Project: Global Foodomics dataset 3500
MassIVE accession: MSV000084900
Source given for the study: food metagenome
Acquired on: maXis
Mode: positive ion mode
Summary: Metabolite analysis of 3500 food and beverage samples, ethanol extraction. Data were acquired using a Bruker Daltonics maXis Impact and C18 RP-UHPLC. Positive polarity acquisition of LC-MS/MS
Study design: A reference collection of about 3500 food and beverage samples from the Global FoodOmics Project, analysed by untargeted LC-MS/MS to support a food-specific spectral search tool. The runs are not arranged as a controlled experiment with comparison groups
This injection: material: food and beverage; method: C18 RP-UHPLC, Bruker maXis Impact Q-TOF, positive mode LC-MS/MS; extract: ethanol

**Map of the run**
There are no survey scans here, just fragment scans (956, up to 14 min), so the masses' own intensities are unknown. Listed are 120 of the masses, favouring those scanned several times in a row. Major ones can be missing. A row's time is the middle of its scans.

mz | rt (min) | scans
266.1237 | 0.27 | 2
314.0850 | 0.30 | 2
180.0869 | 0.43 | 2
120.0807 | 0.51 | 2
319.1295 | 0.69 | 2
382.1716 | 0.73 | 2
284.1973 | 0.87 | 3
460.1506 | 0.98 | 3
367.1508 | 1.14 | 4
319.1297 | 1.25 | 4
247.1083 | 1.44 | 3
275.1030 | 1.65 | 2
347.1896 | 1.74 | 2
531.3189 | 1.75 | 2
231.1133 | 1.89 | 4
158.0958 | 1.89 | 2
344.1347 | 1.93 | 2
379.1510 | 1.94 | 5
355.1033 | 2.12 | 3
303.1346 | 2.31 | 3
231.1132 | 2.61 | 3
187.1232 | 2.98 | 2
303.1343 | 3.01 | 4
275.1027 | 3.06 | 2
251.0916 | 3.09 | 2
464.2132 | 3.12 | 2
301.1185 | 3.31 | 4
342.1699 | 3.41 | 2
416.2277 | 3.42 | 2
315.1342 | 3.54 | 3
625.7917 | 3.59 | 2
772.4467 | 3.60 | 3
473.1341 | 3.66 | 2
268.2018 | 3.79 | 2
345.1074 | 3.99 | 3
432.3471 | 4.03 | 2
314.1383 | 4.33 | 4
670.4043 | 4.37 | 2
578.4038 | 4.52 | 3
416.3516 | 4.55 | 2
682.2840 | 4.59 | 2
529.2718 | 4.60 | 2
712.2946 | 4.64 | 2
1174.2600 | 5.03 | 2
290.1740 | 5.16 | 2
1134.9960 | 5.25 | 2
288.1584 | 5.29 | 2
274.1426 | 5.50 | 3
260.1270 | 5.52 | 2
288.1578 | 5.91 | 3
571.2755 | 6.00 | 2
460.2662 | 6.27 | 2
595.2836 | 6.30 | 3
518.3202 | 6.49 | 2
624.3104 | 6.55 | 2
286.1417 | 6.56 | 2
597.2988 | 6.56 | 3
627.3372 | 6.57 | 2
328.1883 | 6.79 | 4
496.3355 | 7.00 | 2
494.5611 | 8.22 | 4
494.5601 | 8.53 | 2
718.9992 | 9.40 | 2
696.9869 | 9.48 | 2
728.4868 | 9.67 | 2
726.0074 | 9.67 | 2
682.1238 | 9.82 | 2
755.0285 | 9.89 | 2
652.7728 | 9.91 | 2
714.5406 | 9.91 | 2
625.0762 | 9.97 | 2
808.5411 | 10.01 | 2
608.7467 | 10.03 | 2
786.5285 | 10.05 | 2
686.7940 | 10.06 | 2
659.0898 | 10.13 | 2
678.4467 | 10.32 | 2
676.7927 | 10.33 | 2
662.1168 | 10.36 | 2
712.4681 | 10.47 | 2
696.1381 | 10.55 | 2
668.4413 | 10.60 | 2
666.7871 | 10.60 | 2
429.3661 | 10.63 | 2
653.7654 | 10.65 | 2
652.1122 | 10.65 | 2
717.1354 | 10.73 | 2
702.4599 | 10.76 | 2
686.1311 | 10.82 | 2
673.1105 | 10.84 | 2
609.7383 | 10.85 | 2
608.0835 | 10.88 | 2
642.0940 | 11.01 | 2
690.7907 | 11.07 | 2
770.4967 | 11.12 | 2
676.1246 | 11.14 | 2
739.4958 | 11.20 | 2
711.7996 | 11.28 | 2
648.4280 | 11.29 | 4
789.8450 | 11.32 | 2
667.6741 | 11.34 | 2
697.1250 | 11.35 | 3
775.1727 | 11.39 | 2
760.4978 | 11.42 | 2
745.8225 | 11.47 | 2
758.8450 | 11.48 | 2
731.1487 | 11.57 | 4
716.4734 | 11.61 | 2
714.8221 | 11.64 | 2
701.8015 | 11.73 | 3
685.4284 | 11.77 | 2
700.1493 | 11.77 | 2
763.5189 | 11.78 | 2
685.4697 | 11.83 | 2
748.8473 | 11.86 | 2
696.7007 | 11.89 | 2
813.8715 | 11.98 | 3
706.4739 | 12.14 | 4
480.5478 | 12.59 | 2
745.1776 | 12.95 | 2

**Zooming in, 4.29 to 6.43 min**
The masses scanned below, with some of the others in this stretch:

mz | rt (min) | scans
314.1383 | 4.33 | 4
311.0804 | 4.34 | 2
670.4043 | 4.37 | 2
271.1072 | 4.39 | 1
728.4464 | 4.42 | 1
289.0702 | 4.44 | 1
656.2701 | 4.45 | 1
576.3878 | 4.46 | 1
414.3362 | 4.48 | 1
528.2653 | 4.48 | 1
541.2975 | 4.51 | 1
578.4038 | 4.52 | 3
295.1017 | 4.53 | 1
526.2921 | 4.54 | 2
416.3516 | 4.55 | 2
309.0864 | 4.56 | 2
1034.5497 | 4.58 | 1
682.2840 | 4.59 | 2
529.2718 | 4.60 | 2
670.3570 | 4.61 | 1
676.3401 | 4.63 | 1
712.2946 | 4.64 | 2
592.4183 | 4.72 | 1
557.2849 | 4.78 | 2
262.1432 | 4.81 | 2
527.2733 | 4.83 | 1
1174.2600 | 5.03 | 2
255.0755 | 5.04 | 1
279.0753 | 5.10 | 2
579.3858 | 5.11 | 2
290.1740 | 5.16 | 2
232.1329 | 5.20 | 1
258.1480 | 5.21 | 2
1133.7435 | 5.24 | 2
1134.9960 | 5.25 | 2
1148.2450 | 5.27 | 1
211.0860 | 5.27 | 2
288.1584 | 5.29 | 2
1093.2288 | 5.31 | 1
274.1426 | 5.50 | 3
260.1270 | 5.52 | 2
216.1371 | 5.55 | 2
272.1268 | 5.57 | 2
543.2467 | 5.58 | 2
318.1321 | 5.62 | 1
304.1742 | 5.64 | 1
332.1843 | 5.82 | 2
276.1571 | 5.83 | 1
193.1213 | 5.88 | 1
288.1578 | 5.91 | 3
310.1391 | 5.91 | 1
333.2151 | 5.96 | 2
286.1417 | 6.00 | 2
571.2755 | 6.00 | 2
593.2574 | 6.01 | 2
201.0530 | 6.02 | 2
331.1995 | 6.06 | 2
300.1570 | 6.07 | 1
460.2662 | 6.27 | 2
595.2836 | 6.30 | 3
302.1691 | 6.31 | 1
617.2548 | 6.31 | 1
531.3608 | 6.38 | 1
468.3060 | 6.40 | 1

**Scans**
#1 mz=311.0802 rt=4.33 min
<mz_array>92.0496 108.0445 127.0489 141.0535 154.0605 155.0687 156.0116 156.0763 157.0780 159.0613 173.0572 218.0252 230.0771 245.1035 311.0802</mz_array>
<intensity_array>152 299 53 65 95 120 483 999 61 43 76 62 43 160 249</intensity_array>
Likely Sulfadimethoxine, COc1cc(NS(=O)(=O)c2ccc(N)cc2)nc(OC)n1 (C12H14N4O4S, [M+H]+). (p = 0.78).
Candidates for C12H14N4O4S [M+H]+, with the chance of each: Sulfadimethoxine, COc1cc(NS(=O)(=O)c2ccc(N)cc2)nc(OC)n1 (78%); sulphamoprine, COc1cc(OC)nc(NS(=O)(=O)c2ccc(N)cc2)n1 (9%); Sulfadoxine, COc1ncnc(NS(=O)(=O)c2ccc(N)cc2)c1OC (5%); something else (8%)
Peaks: 311.0802 = precursor; 245.1035 = C12H13N4O2+ loss of H2O2S; 218.0252 = C11H8NO2S+ loss of CH7N3O2; 156.0763 = C6H10N3O2+ (*Nc1cc(OC)nc(OC)n1); 156.0116 = C6H6NO2S+ (*S(=O)(=O)c1ccc(N)cc1); 154.0605 = C6H8N3O2+ (*Nc1cc(OC)nc(OC)n1); 141.0535 = C7H9O3+; 127.0489 = C5H7N2O2+; 108.0445 = C6H6NO+; 92.0496 = C6H6N+ (*c1ccc(N)cc1)

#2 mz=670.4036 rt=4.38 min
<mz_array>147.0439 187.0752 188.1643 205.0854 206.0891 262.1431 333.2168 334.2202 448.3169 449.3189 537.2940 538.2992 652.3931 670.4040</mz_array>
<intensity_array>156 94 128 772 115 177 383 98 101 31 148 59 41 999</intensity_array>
Tentative composition C37H56N3O8+. (p = 0.59).
Peaks: 670.4040 = precursor; 652.3931 = C37H54N3O7+ loss of H2O; 262.1431 = C15H20NO3+; 205.0854 = C12H13O3+; 188.1643 = C10H22NO2+; 187.0752 = C12H11O2+; 147.0439 = C9H7O2+

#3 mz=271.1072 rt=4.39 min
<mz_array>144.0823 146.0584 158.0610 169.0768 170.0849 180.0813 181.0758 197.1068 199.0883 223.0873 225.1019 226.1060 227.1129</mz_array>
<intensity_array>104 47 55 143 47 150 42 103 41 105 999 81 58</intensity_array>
Likely formula C15H14N2O3 ([M+H]+, ion C15H15N2O3+). A better scan would help confirm this. (p = 0.89).
Candidates for C15H14N2O3 [M+H]+, with the chance of each: Cuscutamine, O=C(O)C1Cc2c([nH]c3ccccc23)C2CCC(=O)N12 (27%); O=C(O)C1c2[nH]c3ccccc3c2C2CCCN1C2=O (5%); something else (68%)
Peaks: 225.1019 = C14H13N2O+ loss of CH2O2; 223.0873 = C14H11N2O+ loss of CH4O2; 199.0883 = C12H11N2O+ loss of C3H4O2; 197.1068 = C13H13N2+ loss of C2H2O3; 181.0758 = C12H9N2+ loss of C3H6O3; 180.0813 = C13H10N+ loss of C2H5NO3; 169.0768 = C11H9N2+; 158.0610 = C10H8NO+; 146.0584 = C9H8NO+; 144.0823 = C10H10N+

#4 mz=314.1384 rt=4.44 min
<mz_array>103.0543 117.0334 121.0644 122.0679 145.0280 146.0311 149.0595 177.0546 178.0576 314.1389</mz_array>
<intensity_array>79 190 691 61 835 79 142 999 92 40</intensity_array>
Composition C18H20NO4+; not identified further. A better scan would help confirm this. (p = 0.96).
Peaks: 314.1389 = precursor; 177.0546 = C10H9O3+; 149.0595 = C9H9O2+; 145.0280 = C9H5O2+; 121.0644 = C8H9O+; 117.0334 = C8H5O+; 103.0543 = C8H7+

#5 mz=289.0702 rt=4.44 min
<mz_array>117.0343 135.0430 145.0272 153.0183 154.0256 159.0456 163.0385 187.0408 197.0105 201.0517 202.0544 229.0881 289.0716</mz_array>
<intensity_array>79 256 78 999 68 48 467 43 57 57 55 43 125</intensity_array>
[M+H]+ of C15H12O6; probably Eriodictyol, O=C1CC(c2ccc(O)c(O)c2)Oc2cc(O)cc(O)c21 or a near isomer. (p = 0.85).
Candidates for C15H12O6 [M+H]+, with the chance of each: Eriodictyol, O=C1CC(c2ccc(O)c(O)c2)Oc2cc(O)cc(O)c21 (45%); 2',3,4,4',6'-pentahydroxychalcone, O=C(C=Cc1ccc(O)c(O)c1)c1c(O)cc(O)cc1O (22%); something else (33%)
Peaks: 289.0716 = precursor; 163.0385 = C9H7O3+; 153.0183 = C7H5O4+; 145.0272 = C9H5O2+; 135.0430 = C8H7O2+; 117.0343 = C8H5O+

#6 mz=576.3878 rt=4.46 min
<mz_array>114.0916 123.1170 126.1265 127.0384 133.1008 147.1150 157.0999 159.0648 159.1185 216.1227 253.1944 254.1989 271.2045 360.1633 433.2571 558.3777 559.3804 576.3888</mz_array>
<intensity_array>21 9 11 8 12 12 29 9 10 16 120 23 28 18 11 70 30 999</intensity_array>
Tentative composition C33H54NO7+. (p = 0.69).
Candidates for C33H53NO7 [M+H]+, with the chance of each: 3beta-{O-glucopyranosyloxy}-22alphaN-spirosol-5-ene, CC1CCC2(NC1)OC1CC3C4CC=C5CC(OC6OC(CO)C(O)C(O)C6O)CCC5(C)C4CCC3(C)C1C2C (50%); something else (50%)
Peaks: 576.3888 = precursor; 558.3777 = C33H52NO6+ loss of H2O; 433.2571 = C25H37O6+; 271.2045 = C19H27O+; 253.1944 = C19H25+; 216.1227 = C10H18NO4+; 159.0648 = C7H11O4+; 157.0999 = C12H13+; 147.1150 = C11H15+; 133.1008 = C10H13+; 127.0384 = C6H7O3+; 126.1265 = C8H16N+; 123.1170 = C9H15+; 114.0916 = C6H12NO+

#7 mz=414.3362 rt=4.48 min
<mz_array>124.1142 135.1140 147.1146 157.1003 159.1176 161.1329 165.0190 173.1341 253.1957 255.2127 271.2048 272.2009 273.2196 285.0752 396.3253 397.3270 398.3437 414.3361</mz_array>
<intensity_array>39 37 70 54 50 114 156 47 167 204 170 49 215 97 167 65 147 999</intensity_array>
Tentatively Solasodine, CC1CCC2(NC1)OC1CC3C4CC=C5CC(O)CCC5(C)C4CCC3(C)C1C2C (C27H43NO2, [M+H]+). (p = 0.56). Class: Steroids and steroid derivatives.
Candidates for C27H43NO2 [M+H]+, with the chance of each: Solasodine, CC1CCC2(NC1)OC1CC3C4CC=C5CC(O)CCC5(C)C4CCC3(C)C1C2C (56%); CC1CCC2(NC1)OC1CC3C4CCC5CCC=C(O)C5(C)C4CCC3(C)C1C2C (3%); something else (41%)
Peaks: 414.3361 = precursor; 396.3253 = C27H42NO+ loss of H2O; 273.2196 = C19H29O+; 272.2009 = C18H26NO+; 271.2048 = C19H27O+; 255.2127 = C19H27+; 253.1957 = C19H25+; 173.1341 = C13H17+; 161.1329 = C12H17+; 159.1176 = C12H15+; 157.1003 = C12H13+; 147.1146 = C11H15+

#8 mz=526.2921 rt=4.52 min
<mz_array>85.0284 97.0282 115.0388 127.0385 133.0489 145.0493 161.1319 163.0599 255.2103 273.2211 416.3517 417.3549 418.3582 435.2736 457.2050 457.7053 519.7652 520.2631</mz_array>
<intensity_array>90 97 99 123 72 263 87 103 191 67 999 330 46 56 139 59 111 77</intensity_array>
Tentative composition C29H40N3O6+. A better scan would help confirm this. Some main peaks are unassigned, so the spectrum may be mixed.

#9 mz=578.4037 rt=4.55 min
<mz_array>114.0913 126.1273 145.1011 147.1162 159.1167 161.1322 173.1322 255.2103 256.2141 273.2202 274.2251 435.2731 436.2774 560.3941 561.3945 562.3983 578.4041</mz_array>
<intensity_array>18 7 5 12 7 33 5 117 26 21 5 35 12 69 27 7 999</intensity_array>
[M+H]+ of C33H55NO7; probably CC1CCC2(NC1)OC1CC3C4CCC5CC(OC6OC(CO)C(O)C(O)C6O)CCC5(C)C4CCC3(C)C1C2C or a near isomer. (p = 0.71).
Peaks: 578.4041 = precursor; 560.3941 = C33H54NO6+ loss of H2O; 435.2731 = C25H39O6+; 273.2202 = C19H29O+; 255.2103 = C19H27+; 173.1322 = C13H17+; 161.1322 = C12H17+; 159.1167 = C12H15+; 147.1162 = C11H15+; 145.1011 = C11H13+; 126.1273 = C8H16N+; 114.0913 = C6H12NO+

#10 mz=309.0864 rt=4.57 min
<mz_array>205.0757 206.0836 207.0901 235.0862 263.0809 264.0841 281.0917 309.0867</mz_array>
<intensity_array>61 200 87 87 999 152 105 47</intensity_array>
Likely Flazin, O=C(O)c1cc2c([nH]c3ccccc32)c(-c2ccc(CO)o2)n1 (C17H12N2O4, [M+H]+). (p = 0.81).
Candidates for C17H12N2O4 [M+H]+, with the chance of each: Flazin, O=C(O)c1cc2c([nH]c3ccccc32)c(-c2ccc(CO)o2)n1 (81%); something else (19%)
Peaks: 309.0867 = precursor; 281.0917 = C16H13N2O3+ loss of CO; 263.0809 = C16H11N2O2+ loss of CH2O2; 235.0862 = C15H11N2O+ loss of C2H2O3; 207.0901 = C14H11N2+; 205.0757 = C14H9N2+

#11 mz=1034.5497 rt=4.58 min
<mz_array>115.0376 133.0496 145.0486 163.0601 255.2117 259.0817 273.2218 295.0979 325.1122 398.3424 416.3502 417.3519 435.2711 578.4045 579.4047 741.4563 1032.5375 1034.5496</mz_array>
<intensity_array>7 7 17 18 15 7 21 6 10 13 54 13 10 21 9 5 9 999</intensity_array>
[M+H]+ of C50H83NO21; probably Tomatine, CC1CCC2(NC1)OC1CC3C4CCC5CC(OC6OC(CO)C(OC7OC(CO)C(O)C(OC8OCC(O)C(O)C8O)C7OC7OC(CO)C(O)C(O)C7O)C(O)C6O)CCC5(C)C4CCC3(C)C1C2C or a near isomer. (p = 0.88).
Peaks: 1034.5496 = precursor; 741.4563 = C36H69O15+; 578.4045 = C33H56NO7+; 416.3502 = C27H46NO2+; 398.3424 = C27H44NO+; 325.1122 = C12H21O10+; 295.0979 = C18H15O4+; 273.2218 = C19H29O+; 259.0817 = C11H15O7+; 255.2117 = C19H27+; 163.0601 = C6H11O5+; 145.0486 = C6H9O4+; 133.0496 = C5H9O4+; 115.0376 = C5H7O3+

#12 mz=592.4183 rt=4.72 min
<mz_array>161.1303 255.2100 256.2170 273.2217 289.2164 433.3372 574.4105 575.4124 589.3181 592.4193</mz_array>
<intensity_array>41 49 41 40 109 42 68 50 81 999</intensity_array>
Likely formula C34H57NO7 ([M+H]+, ion C34H58NO7+). A better scan would help confirm this. (p = 0.78).
Candidates for C34H57NO7 [M+H]+, with the chance of each: CC1CCC2(OC3CC4C5CCC6CC(OC7OC(CO)C(O)C(O)C7O)CCC6(C)C5CCC4(C)C3C2C)N(C)C1 (in silico) (13%); something else (87%)
Peaks: 592.4193 = precursor; 574.4105 = C34H56NO6+ loss of H2O; 289.2164 = C19H29O2+; 273.2217 = C19H29O+; 255.2100 = C19H27+; 161.1303 = C12H17+

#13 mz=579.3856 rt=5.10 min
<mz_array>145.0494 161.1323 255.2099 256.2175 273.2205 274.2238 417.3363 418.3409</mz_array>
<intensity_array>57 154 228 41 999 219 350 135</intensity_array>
[M+H]+ of C33H54O8; probably Timosaponin a1, CC1CCC2(OC1)OC1CC3C4CCC5CC(OC6OC(CO)C(O)C(O)C6O)CCC5(C)C4CCC3(C)C1C2C or a near isomer. (p = 0.72).
Candidates, with the chance of each: Timosaponin a1, CC1CCC2(OC1)OC1CC3C4CCC5CC(OC6OC(CO)C(O)C(O)C6O)CCC5(C)C4CCC3(C)C1C2C as [M+H]+ (20%); Asparagoside B, CC(CCC1(O)OC2CC3C4CCC5CC(O)CCC5(C)C4CCC3(C)C2C1C)COC1OC(CO)C(O)C(O)C1O as [M+H-H2O]+ (7%); something else (73%)
Peaks: 417.3363 = C27H45O3+; 273.2205 = C19H29O+; 255.2099 = C19H27+; 161.1323 = C12H17+; 145.0494 = C6H9O4+

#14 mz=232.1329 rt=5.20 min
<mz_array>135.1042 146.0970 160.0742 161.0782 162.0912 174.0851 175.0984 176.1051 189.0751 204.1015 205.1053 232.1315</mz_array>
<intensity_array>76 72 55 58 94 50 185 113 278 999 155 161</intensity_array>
Composition C14H18NO2+; not identified further. A better scan would help confirm this. (p = 0.92).
Candidates for C14H17NO2 [M+H]+, with the chance of each: 6-ethoxy-2,2,4-trimethylquinolin-8-one, CCOC1=CC(=O)C2=NC(C)(C)C=C(C)C2=C1 (14%); something else (86%)
Peaks: 232.1315 = precursor; 204.1015 = C12H14NO2+ loss of C2H4; 176.1051 = C11H14NO+ loss of C3H4O; 162.0912 = C10H12NO+ loss of C4H6O; 160.0742 = C10H10NO+ loss of C4H8O; 146.0970 = C10H12N+ loss of C4H6O2

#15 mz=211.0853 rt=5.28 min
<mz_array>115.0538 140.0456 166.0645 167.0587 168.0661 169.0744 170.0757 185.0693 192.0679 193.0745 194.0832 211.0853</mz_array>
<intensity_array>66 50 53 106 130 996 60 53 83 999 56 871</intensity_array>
Likely 1-acetyl beta carboline, CC(=O)c1nccc2c1[nH]c1ccccc12 (C13H10N2O, [M+H]+). (p = 0.72).
Candidates for C13H10N2O [M+H]+, with the chance of each: 1-acetyl beta carboline, CC(=O)c1nccc2c1[nH]c1ccccc12 (72%); 1-(3H-benzo[e]benzimidazol-2-yl)ethanone, CC(=O)c1nc2c(ccc3ccccc32)[nH]1 (5%); something else (23%)
Peaks: 211.0853 = precursor; 193.0745 = C13H9N2+ loss of H2O; 185.0693 = C11H9N2O+ loss of C2H2; 169.0744 = C11H9N2+ loss of C2H2O; 167.0587 = C11H7N2+ loss of C2H4O; 166.0645 = C12H8N+ loss of CH3NO; 115.0538 = C9H7+ loss of C4H4N2O

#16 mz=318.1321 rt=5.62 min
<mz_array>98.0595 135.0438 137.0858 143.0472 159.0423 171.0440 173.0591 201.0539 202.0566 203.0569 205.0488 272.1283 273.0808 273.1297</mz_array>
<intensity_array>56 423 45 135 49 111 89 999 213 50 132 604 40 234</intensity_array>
Likely CC(C)C(NC(=O)C=CC=Cc1ccc2c(c1)OCO2)C(=O)O (C17H19NO5, [M+H]+). (p = 0.73).
Candidates for C17H19NO5 [M+H]+, with the chance of each: CC(C)C(NC(=O)C=CC=Cc1ccc2c(c1)OCO2)C(=O)O (73%); something else (27%)
Peaks: 272.1283 = C16H18NO3+ loss of CH2O2; 205.0488 = C11H9O4+; 201.0539 = C12H9O3+ (*C(=O)C=CC=Cc1ccc2c(c1)OCO2); 173.0591 = C11H9O2+ (*C=CC=Cc1ccc2c(c1)OCO2); 171.0440 = C11H7O2+; 159.0423 = C10H7O2+; 143.0472 = C10H7O+; 135.0438 = C8H7O2+; 98.0595 = C5H8NO+

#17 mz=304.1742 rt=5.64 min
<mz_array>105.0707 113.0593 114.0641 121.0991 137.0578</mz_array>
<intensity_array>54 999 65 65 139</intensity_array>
Likely C=C(C)C(=O)OCCOCCOCCOC(=O)C(=C)C (C14H22O6, [M+NH4]+). (p = 0.75). Class: Carboxylic acids and derivatives.
Candidates for C14H22O6 [M+NH4]+, with the chance of each: C=C(C)C(=O)OCCOCCOCCOC(=O)C(=C)C (75%); something else (25%)
Peaks: 137.0578 = C8H9O2+; 121.0991 = C9H13+; 113.0593 = C6H9O2+ (*CCOC(=O)C(=C)C); 105.0707 = C8H9+

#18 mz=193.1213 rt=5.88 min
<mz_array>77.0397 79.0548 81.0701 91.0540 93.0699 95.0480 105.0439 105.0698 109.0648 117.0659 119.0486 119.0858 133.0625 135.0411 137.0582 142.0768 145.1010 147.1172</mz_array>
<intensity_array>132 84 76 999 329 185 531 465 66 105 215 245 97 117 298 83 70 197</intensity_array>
Tentatively Senkyunolide A, CCCCC1OC(=O)C2=C1CCC=C2 (C12H16O2, [M+H]+). (p = 0.57).
Candidates for C12H16O2 [M+H]+, with the chance of each: Senkyunolide A, CCCCC1OC(=O)C2=C1CCC=C2 (57%); 3-butan-2-yl-4,5-dihydro-3H-2-benzofuran-1-one, CCC(C)C1OC(=O)C2=C1CCC=C2 (5%); something else (38%)
Peaks: 147.1172 = C11H15+ loss of CH2O2; 145.1010 = C11H13+ loss of CH4O2; 137.0582 = C8H9O2+ loss of C4H8; 119.0858 = C9H11+ loss of C3H6O2; 119.0486 = C8H7O+ loss of C4H10O; 109.0648 = C7H9O+ loss of C5H8O; 105.0698 = C8H9+ loss of C4H8O2; 95.0480 = C6H7O+ loss of C6H10O; 93.0699 = C7H9+; 91.0540 = C7H7+; 81.0701 = C6H9+; 79.0548 = C6H7+; 77.0397 = C6H5+

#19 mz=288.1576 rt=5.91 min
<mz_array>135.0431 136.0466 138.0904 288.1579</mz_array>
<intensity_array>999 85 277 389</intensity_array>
Tentative composition C17H22NO3+. A better scan would help confirm this. (p = 0.63).
Peaks: 288.1579 = precursor; 138.0904 = C8H12NO+; 135.0431 = C8H7O2+

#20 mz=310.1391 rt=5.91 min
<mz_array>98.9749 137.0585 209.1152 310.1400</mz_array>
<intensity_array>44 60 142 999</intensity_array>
Tentative composition C17H21NNaO3+. A better scan would help confirm this.

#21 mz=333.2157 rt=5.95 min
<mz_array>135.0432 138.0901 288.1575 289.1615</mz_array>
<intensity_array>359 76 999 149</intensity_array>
Tentative composition C19H29N2O3+. A better scan would help confirm this. (p = 0.69).
Peaks: 288.1575 = C17H22NO3+ loss of C2H7N; 138.0901 = C8H12NO+; 135.0432 = C8H7O2+

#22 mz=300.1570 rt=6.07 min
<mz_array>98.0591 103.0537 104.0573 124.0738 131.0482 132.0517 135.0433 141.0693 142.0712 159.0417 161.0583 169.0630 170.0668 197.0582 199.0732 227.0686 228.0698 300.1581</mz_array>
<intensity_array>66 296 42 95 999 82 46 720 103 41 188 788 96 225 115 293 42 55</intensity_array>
Composition C18H22NO3+; not identified further. A better scan would help confirm this. (p = 0.93).
Peaks: 300.1581 = precursor; 227.0686 = C14H11O3+ loss of C4H11N; 199.0732 = C13H11O2+; 197.0582 = C13H9O2+; 169.0630 = C12H9O+; 161.0583 = C10H9O2+; 141.0693 = C11H9+; 135.0433 = C8H7O2+; 131.0482 = C9H7O+; 124.0738 = C7H10NO+; 103.0537 = C8H7+; 98.0591 = C5H8NO+

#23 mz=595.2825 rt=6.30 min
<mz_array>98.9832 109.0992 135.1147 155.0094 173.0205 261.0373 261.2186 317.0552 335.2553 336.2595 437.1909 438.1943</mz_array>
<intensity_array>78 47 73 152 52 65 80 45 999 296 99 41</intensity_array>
Likely the lipid LPI 18:3 (C27H47O12P, [M+H]+). (p = 0.77).
Peaks: 437.1909 = C19H34O9P+; 335.2553 = C21H35O3+; 261.2186 = C18H29O+; 173.0205 = C3H10O6P+; 155.0094 = C3H8O5P+; 135.1147 = C10H15+; 109.0992 = C8H13+; 98.9832 = H4O4P+

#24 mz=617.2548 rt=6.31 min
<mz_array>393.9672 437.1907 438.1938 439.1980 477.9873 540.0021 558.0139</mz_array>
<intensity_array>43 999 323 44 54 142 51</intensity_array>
Likely formula C30H42O12 ([M+Na]+, ion C30H42NaO12+). (p = 0.73).
Peaks: 437.1907 = C24H30NaO6+

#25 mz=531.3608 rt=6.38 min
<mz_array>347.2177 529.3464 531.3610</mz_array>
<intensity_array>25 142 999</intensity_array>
Tentative composition C30H52NaO6+. A better scan would help confirm this.

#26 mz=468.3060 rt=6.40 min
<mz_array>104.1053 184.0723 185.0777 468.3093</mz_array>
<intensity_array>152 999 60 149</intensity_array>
Tentative composition C22H47NO7P+. A better scan would help confirm this. (p = 0.82).
Peaks: 468.3093 = precursor; 184.0723 = C5H15NO4P+; 104.1053 = C5H14NO+

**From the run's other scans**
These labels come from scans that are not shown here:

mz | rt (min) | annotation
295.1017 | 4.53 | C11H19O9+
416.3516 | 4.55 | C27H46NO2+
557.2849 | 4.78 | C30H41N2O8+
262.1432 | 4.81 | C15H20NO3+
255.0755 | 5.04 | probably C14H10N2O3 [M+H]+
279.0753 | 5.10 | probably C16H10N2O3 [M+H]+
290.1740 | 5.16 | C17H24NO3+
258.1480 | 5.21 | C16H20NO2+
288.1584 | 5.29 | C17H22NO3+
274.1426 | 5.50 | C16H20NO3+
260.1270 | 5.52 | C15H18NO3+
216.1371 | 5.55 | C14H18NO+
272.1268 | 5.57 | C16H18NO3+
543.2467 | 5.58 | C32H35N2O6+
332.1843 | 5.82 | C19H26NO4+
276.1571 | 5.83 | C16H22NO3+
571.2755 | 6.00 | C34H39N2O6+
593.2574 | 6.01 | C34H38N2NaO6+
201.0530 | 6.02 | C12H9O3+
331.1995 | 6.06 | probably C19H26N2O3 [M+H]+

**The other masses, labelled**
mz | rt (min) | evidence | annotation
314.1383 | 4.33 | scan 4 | probably C18H20NO4+
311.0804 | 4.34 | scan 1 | likely Sulfadimethoxine, C12H14N4O4S [M+H]+, often an added standard
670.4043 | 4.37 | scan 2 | tentatively C37H56N3O8+
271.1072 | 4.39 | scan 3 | probably C15H14N2O3 [M+H]+
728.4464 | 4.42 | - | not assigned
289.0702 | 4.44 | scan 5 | likely Eriodictyol or an isomer, C15H12O6 [M+H]+
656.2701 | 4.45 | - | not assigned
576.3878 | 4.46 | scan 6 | tentatively C33H54NO7+
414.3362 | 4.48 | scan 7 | tentatively Solasodine, C27H43NO2 [M+H]+
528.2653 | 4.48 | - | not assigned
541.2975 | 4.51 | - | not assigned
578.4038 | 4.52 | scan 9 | likely CC1CCC2(NC1)OC1CC3C4CCC5CC(OC6OC(CO)C(O)C(O)C6O)CCC5(C)C4CCC3(C)C1C2C or an isomer, C33H55NO7 [M+H]+
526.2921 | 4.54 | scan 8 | tentatively C29H40N3O6+ (the spectrum may be mixed)
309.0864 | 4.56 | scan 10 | likely Flazin, C17H12N2O4 [M+H]+
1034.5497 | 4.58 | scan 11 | likely Tomatine or an isomer, C50H83NO21 [M+H]+
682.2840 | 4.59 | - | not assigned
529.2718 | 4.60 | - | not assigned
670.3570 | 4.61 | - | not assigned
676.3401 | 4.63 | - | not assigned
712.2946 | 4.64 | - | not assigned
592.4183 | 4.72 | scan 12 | probably C34H57NO7 [M+H]+
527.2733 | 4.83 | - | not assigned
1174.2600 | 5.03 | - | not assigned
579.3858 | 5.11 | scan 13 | likely Timosaponin a1 or an isomer, C33H54O8 [M+H]+
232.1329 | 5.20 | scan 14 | probably C14H18NO2+
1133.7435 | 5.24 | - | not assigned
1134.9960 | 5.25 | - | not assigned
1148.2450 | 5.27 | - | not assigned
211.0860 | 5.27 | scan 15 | likely 1-acetyl beta carboline, C13H10N2O [M+H]+
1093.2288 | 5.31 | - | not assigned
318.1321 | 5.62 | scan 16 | likely CC(C)C(NC(=O)C=CC=Cc1ccc2c(c1)OCO2)C(=O)O, C17H19NO5 [M+H]+
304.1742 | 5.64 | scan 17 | likely C=C(C)C(=O)OCCOCCOCCOC(=O)C(=C)C, C14H22O6 [M+NH4]+, usually a lab contaminant
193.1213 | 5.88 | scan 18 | tentatively Senkyunolide A, C12H16O2 [M+H]+
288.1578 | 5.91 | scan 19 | tentatively C17H22NO3+
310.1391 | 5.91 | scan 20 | tentatively C17H21NNaO3+
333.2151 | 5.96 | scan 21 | tentatively C19H29N2O3+
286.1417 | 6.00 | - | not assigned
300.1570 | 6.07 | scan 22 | probably C18H22NO3+
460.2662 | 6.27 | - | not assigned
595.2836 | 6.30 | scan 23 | likely LPI 18:3, C27H47O12P [M+H]+
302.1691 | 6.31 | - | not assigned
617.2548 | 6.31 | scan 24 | probably C30H42O12 [M+Na]+
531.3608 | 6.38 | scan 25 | tentatively C30H52NaO6+
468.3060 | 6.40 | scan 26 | tentatively C22H47NO7P+